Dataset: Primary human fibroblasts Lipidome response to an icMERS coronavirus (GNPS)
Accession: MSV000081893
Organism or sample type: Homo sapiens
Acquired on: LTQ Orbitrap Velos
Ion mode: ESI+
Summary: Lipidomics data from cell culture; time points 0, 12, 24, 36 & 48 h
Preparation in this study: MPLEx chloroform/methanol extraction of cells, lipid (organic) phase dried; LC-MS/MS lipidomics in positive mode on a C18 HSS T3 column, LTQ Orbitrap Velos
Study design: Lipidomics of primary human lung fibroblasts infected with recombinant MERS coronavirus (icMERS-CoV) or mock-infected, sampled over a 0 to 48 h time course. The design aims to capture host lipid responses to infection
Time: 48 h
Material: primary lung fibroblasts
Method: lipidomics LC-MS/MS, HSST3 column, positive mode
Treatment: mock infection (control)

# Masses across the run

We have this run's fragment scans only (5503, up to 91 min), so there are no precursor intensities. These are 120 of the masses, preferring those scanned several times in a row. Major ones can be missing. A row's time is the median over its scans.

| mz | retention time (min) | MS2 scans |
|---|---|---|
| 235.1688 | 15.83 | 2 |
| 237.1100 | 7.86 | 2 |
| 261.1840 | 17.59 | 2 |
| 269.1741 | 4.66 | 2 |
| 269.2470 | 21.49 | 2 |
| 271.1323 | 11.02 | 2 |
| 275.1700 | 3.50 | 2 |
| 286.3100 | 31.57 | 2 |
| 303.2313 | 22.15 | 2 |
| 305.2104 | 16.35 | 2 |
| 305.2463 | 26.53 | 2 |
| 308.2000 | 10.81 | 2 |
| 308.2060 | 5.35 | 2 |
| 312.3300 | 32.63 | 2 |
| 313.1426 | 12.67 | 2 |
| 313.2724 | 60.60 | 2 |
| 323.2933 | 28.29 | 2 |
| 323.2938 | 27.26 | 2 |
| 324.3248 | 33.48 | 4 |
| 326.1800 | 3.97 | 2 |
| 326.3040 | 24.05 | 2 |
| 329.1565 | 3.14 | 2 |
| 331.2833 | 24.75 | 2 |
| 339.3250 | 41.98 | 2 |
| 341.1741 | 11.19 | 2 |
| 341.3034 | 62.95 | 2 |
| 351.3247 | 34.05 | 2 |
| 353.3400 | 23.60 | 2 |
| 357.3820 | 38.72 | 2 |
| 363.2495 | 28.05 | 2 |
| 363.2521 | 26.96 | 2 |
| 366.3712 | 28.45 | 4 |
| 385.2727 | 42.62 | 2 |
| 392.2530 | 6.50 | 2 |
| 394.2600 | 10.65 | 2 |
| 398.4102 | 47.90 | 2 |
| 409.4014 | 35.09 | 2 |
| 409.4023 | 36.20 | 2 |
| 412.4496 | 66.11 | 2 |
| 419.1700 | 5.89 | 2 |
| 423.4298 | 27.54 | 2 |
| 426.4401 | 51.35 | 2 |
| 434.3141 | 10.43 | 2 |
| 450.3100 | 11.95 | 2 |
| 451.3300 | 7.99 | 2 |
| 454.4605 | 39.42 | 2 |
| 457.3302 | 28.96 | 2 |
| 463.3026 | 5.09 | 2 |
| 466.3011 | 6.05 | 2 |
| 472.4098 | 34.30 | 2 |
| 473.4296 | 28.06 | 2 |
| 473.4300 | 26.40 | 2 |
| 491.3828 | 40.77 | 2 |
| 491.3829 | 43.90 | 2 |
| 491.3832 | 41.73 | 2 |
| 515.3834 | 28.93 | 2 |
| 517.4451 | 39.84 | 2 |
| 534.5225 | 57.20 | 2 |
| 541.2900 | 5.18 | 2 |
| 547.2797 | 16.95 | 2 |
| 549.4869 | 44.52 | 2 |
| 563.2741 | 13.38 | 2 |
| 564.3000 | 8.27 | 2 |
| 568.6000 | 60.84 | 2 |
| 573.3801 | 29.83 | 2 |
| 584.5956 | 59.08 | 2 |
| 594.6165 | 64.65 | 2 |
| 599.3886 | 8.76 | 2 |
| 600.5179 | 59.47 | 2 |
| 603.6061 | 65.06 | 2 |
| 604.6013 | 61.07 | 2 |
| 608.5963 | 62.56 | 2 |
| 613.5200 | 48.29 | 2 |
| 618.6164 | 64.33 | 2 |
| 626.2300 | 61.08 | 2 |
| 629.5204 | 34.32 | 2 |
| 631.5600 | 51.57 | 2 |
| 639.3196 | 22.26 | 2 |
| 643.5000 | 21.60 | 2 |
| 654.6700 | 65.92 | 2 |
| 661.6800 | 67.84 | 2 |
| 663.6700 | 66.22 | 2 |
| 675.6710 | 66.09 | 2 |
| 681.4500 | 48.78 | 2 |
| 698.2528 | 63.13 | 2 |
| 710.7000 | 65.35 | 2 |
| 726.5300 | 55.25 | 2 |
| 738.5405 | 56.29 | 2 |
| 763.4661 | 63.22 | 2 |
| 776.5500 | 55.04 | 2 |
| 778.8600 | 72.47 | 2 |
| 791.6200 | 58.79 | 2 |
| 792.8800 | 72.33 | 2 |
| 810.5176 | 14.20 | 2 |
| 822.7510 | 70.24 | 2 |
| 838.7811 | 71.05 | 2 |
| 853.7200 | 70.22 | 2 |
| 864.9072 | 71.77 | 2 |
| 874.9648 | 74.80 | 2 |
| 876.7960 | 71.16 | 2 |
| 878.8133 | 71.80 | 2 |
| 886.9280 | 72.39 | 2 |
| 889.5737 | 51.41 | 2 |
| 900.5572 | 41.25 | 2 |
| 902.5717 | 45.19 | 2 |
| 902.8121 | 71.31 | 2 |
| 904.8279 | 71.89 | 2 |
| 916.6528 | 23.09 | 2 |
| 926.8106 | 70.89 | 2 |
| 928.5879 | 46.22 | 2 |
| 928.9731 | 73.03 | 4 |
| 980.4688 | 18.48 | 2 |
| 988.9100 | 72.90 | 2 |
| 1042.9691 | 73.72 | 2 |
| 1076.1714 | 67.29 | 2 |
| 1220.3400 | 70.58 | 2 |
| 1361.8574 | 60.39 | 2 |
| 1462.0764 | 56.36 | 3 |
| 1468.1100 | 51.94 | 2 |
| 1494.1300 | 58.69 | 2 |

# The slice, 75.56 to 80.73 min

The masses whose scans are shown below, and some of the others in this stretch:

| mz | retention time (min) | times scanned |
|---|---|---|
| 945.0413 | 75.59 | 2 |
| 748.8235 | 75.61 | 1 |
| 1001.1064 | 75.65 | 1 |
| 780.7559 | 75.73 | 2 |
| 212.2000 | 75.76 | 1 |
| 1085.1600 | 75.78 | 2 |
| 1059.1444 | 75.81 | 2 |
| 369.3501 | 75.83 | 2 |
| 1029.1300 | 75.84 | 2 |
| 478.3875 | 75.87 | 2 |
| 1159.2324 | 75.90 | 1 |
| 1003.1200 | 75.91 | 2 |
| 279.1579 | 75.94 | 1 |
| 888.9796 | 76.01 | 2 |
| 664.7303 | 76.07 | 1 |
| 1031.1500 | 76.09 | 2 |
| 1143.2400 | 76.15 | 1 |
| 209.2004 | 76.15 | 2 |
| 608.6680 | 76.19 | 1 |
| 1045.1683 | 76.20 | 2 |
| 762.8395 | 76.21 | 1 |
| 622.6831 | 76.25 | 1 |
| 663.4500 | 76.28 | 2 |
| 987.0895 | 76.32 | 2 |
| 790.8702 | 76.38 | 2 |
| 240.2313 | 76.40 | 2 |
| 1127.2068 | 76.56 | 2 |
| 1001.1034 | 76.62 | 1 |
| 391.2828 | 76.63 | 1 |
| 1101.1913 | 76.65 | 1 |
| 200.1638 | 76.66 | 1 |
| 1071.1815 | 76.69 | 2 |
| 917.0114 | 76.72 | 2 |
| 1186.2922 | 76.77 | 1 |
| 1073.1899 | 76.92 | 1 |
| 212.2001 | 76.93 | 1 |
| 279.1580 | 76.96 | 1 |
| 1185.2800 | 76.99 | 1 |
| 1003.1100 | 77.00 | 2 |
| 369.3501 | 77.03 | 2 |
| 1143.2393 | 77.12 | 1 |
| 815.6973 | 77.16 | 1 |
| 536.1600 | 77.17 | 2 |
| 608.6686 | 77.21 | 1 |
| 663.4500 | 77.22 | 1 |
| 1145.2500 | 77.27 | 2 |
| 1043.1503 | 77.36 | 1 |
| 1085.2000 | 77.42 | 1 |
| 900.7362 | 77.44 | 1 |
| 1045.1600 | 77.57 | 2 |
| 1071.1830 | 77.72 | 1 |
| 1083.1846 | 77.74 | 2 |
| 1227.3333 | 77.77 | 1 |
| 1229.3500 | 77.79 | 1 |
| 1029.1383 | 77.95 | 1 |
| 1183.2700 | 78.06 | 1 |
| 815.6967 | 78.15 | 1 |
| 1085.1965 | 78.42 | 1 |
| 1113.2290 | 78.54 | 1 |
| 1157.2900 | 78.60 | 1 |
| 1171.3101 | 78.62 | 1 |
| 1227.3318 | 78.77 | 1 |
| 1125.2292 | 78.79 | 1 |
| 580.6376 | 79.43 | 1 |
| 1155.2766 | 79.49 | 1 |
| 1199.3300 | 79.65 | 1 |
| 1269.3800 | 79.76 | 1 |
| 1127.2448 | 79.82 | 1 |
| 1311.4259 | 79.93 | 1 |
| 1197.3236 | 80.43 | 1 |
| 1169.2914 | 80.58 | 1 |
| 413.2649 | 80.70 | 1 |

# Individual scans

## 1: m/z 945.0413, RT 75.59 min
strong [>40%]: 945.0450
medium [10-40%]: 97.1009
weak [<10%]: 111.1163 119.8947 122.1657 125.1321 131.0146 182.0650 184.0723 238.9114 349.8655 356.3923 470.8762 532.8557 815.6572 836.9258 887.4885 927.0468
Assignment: Small ions: 125.1321 C9H17+, 111.1163 C8H15+, 97.1009 C7H13+.

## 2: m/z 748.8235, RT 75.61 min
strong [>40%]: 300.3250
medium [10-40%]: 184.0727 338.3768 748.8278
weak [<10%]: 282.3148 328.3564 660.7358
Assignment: Level 4: C51H106NO+.
Peak formulas, by exact mass:
300.3250 = C19H42NO+
338.3768 = C23H48N+
660.7358 = C46H94N+ loss of C5H12O
748.8278 = precursor

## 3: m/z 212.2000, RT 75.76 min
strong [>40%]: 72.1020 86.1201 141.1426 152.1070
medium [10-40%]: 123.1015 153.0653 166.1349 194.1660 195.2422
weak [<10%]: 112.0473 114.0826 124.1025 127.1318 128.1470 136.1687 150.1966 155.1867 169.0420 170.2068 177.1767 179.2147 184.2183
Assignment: Ion formula probably C13H26NO+. Much of the strong signal is not assigned to this ion.

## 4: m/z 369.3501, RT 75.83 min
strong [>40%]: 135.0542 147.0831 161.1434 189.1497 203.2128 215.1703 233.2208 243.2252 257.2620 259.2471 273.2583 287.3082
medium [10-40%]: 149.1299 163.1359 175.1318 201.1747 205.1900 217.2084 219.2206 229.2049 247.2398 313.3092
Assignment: Ion formula C27H45+; adduct and structure open. This scan alone may not settle the call. Much of the strong signal is not assigned to this ion.

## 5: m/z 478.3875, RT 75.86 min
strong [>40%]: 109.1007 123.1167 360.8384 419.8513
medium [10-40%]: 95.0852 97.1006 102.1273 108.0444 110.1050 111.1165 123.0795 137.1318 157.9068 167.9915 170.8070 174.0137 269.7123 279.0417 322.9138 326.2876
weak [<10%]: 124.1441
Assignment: Ion formula probably C29H52NO4+. This scan alone may not settle the call.

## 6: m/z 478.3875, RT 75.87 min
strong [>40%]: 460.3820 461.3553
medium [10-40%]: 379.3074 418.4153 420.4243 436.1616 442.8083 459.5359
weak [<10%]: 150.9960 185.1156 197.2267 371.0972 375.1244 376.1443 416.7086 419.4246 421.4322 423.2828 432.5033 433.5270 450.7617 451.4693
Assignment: Ion formula probably C29H52NO4+.

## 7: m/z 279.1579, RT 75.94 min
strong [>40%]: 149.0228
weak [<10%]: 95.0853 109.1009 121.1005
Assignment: Tentatively Dibutyl phthalate, CCCCOC(=O)c1ccccc1C(=O)OCCCC or a related isomer (C16H22O4, [M+H]+).
Peak formulas, by exact mass:
149.0228 = C8H5O3+ loss of C8H18O

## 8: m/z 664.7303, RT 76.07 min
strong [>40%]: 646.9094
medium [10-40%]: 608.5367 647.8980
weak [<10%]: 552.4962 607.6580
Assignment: Reads as inorganic or metal-containing ion. This scan alone may not settle the call.

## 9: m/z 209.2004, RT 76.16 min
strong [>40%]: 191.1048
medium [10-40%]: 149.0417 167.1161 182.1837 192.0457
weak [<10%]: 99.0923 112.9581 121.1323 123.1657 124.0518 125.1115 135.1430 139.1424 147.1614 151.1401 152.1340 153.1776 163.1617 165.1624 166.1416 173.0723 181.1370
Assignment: Ion formula C13H25N2+; adduct and structure open. This scan alone may not settle the call. Much of the strong signal is not assigned to this ion.

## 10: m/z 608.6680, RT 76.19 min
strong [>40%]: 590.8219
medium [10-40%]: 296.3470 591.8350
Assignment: Ion formula probably C41H86NO+.

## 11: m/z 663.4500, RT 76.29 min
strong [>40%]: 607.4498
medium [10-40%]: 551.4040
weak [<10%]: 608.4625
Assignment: Ion formula C42H64O4P+; adduct and structure open. This scan alone may not settle the call. Much of the strong signal is not assigned to this ion.

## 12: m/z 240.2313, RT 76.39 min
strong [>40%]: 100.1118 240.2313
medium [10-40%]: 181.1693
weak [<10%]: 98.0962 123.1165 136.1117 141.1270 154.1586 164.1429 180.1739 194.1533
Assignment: Ion formula probably C15H30NO+.
Peak formulas, by exact mass:
100.1118 = C6H14N+ loss of C9H16O
123.1165 = C9H15+ loss of C6H15NO
141.1270 = C9H17O+ loss of C6H13N
240.2313 = precursor

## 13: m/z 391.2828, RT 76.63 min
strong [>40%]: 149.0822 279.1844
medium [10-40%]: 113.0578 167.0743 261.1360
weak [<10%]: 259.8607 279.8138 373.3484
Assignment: Ion formula probably C24H39O4+. This scan alone may not settle the call. Much of the strong signal is not assigned to this ion.

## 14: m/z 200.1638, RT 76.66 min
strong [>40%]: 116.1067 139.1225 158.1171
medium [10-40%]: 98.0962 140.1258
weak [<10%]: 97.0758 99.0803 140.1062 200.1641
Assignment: Likely formula C11H21NO2 ([M+H]+, ion C11H22NO2+).
Peak formulas, by exact mass:
98.0962 = C6H12N+ loss of C5H10O2
116.1067 = C6H14NO+ loss of C5H8O
140.1062 = C8H14NO+ loss of C3H8O
158.1171 = C8H16NO2+ loss of C3H6
200.1641 = precursor

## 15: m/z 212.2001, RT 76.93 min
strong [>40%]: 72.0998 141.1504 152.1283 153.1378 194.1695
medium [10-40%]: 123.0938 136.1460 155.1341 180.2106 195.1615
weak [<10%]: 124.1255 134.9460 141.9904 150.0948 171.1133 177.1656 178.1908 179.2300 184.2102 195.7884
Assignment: Ion formula C13H26NO+; adduct and structure open. Much of the strong signal is not assigned to this ion.

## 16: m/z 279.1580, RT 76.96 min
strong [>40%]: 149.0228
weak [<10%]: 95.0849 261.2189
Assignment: Tentatively Dibutyl phthalate, CCCCOC(=O)c1ccccc1C(=O)OCCCC or a related isomer (C16H22O4, [M+H]+). Class: Benzene and substituted derivatives.
Peak formulas, by exact mass:
149.0228 = C8H5O3+ loss of C8H18O

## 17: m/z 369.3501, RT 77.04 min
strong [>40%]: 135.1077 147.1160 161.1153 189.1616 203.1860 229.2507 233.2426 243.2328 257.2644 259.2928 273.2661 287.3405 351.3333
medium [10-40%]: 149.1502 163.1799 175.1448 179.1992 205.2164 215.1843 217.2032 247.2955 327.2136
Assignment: Ion formula C27H45+; adduct and structure open. This scan alone may not settle the call. Much of the strong signal is not assigned to this ion.

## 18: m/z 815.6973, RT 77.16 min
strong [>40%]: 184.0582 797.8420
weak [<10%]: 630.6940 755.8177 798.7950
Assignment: Ion formula probably C47H96N2O6P+. Much of the strong signal is not assigned to this ion.

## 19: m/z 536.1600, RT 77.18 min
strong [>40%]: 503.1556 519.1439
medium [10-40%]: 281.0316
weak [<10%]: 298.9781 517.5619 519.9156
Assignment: Reads as siloxane background ion. This scan alone may not settle the call.

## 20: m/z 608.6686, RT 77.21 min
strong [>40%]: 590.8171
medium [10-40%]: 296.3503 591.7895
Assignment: Ion formula probably C41H86NO+.

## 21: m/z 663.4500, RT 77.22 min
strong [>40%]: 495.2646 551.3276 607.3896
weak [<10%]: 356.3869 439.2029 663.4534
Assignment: Likely Tris(2,4-di-tert-butylphenyl)phosphate, CC(C)(C)c1ccc(OP(=O)(Oc2ccc(C(C)(C)C)cc2C(C)(C)C)Oc2ccc(C(C)(C)C)cc2C(C)(C)C)c(C(C)(C)C)c1 or a close isomer (C42H63O4P, [M+H]+).
Peak formulas, by exact mass:
439.2029 = C26H32O4P+
495.2646 = C30H40O4P+ loss of C12H24
551.3276 = C34H48O4P+ loss of C8H16
607.3896 = C38H56O4P+ loss of C4H8
663.4534 = precursor
Chance of each structure for C42H63O4P [M+H]+:
Tris(2,4-di-tert-butylphenyl)phosphate, CC(C)(C)c1ccc(OP(=O)(Oc2ccc(C(C)(C)C)cc2C(C)(C)C)Oc2ccc(C(C)(C)C)cc2C(C)(C)C)c(C(C)(C)C)c1, p=0.49
tris(3,5-ditert-butylphenyl) phosphate, CC(C)(C)c1cc(OP(=O)(Oc2cc(C(C)(C)C)cc(C(C)(C)C)c2)Oc2cc(C(C)(C)C)cc(C(C)(C)C)c2)cc(C(C)(C)C)c1, p=0.04
other, p=0.47

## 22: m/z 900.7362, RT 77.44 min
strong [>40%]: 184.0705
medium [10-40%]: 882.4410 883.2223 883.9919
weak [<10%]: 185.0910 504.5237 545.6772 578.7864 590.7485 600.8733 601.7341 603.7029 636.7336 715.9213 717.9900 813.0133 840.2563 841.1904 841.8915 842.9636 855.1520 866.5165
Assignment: Ion formula probably C52H103NO8P+.

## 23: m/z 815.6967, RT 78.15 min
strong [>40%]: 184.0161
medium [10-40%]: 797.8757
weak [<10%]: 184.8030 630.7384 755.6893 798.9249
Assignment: Ion formula C47H96N2O6P+; adduct and structure open.
Peak formulas, by exact mass:
184.0161 = C7H7NO3P+

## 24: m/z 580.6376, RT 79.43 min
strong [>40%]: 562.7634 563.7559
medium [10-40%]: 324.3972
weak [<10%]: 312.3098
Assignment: Reads as inorganic or metal-containing ion.

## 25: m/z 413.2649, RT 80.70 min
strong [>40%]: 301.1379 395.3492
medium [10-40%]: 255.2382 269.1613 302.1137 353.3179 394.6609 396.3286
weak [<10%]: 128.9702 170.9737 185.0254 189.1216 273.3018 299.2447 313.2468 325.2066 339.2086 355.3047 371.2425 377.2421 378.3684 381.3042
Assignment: Ion formula probably C24H38NaO4+. Much of the strong signal is not assigned to this ion.

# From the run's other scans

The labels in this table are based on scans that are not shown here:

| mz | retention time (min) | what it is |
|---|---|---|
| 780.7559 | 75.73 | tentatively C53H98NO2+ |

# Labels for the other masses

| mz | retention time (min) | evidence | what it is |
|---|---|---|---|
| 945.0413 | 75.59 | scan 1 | not assigned |
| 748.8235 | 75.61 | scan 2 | C51H106NO+ |
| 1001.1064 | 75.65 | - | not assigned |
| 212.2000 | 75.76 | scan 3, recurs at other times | tentatively C13H26NO+ (the spectrum may be mixed) (perhaps background, or a peak's tail) |
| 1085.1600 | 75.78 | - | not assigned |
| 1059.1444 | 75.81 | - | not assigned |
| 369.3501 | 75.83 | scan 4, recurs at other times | probably C27H45+ (the spectrum may be mixed) (perhaps background, or a peak's tail) |
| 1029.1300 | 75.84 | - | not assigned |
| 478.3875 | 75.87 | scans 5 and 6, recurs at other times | tentatively C29H52NO4+ (perhaps background, or a peak's tail) |
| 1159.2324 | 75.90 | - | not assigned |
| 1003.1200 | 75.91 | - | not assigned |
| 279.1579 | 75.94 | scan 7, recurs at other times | tentatively Dibutyl phthalate or an isomer, C16H22O4 [M+H]+, usually a lab contaminant (perhaps background, or a peak's tail) |
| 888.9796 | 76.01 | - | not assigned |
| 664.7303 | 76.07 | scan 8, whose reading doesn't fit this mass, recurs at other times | not assigned (perhaps background, or a peak's tail) |
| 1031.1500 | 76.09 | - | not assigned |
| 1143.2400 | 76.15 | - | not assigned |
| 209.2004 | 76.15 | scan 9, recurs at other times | probably C13H25N2+ (the spectrum may be mixed) (perhaps background, or a peak's tail) |
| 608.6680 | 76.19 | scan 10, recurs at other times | tentatively C41H86NO+ (perhaps background, or a peak's tail) |
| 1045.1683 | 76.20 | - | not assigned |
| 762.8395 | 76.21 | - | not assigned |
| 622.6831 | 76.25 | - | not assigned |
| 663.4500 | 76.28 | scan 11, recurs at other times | probably C42H64O4P+ (the spectrum may be mixed) (perhaps background, or a peak's tail) |
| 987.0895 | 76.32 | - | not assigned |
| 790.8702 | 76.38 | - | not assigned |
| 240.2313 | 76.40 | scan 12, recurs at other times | tentatively C15H30NO+ (perhaps background, or a peak's tail) |
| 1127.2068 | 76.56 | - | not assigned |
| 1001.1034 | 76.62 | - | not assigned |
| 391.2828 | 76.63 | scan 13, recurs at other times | tentatively C24H39O4+ (the spectrum may be mixed) (perhaps background, or a peak's tail) |
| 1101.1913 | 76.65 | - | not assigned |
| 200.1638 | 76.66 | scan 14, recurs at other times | probably C11H21NO2 [M+H]+ (perhaps background, or a peak's tail) |
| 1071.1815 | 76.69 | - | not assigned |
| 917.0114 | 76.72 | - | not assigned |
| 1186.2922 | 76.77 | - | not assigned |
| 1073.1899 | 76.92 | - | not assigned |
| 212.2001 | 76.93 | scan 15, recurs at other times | probably C13H26NO+ (the spectrum may be mixed) (perhaps background, or a peak's tail) |
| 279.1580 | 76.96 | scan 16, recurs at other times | tentatively Dibutyl phthalate or an isomer, C16H22O4 [M+H]+, usually a lab contaminant (perhaps background, or a peak's tail) |
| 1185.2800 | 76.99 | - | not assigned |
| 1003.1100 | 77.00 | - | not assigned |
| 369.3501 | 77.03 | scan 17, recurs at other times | probably C27H45+ (the spectrum may be mixed) (perhaps background, or a peak's tail) |
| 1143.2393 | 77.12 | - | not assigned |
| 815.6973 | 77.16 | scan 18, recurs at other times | tentatively C47H96N2O6P+ (the spectrum may be mixed) (perhaps background, or a peak's tail) |
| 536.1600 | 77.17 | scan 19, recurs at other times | probably a siloxane background ion (perhaps background, or a peak's tail) |
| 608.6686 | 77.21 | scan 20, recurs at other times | tentatively C41H86NO+ (perhaps background, or a peak's tail) |
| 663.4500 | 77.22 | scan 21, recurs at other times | likely Tris(2,4-di-tert-butylphenyl)phosphate or an isomer, C42H63O4P [M+H]+, usually a lab contaminant (perhaps background, or a peak's tail) |
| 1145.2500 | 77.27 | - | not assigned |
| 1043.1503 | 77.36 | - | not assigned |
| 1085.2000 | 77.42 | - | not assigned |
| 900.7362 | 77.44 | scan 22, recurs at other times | tentatively C52H103NO8P+ (perhaps background, or a peak's tail) |
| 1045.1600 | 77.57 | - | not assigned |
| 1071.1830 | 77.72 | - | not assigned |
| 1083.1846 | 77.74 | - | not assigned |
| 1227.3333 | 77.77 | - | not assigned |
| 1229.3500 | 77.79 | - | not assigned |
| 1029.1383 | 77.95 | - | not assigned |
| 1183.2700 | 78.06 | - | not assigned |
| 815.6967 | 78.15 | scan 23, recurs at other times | C47H96N2O6P+ (perhaps background, or a peak's tail) |
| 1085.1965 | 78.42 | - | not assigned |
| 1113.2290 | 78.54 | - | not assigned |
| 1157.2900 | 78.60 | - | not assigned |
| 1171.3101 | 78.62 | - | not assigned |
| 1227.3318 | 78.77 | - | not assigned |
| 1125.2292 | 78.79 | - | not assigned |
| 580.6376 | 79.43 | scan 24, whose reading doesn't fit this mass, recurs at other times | not assigned (perhaps background, or a peak's tail) |
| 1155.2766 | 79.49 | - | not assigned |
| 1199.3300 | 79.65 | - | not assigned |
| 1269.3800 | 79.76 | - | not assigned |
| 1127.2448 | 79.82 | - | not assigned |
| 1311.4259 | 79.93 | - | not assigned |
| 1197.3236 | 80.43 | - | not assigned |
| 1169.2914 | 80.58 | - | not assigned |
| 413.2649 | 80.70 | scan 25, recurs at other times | tentatively C24H38NaO4+ (the spectrum may be mixed) (perhaps background, or a peak's tail) |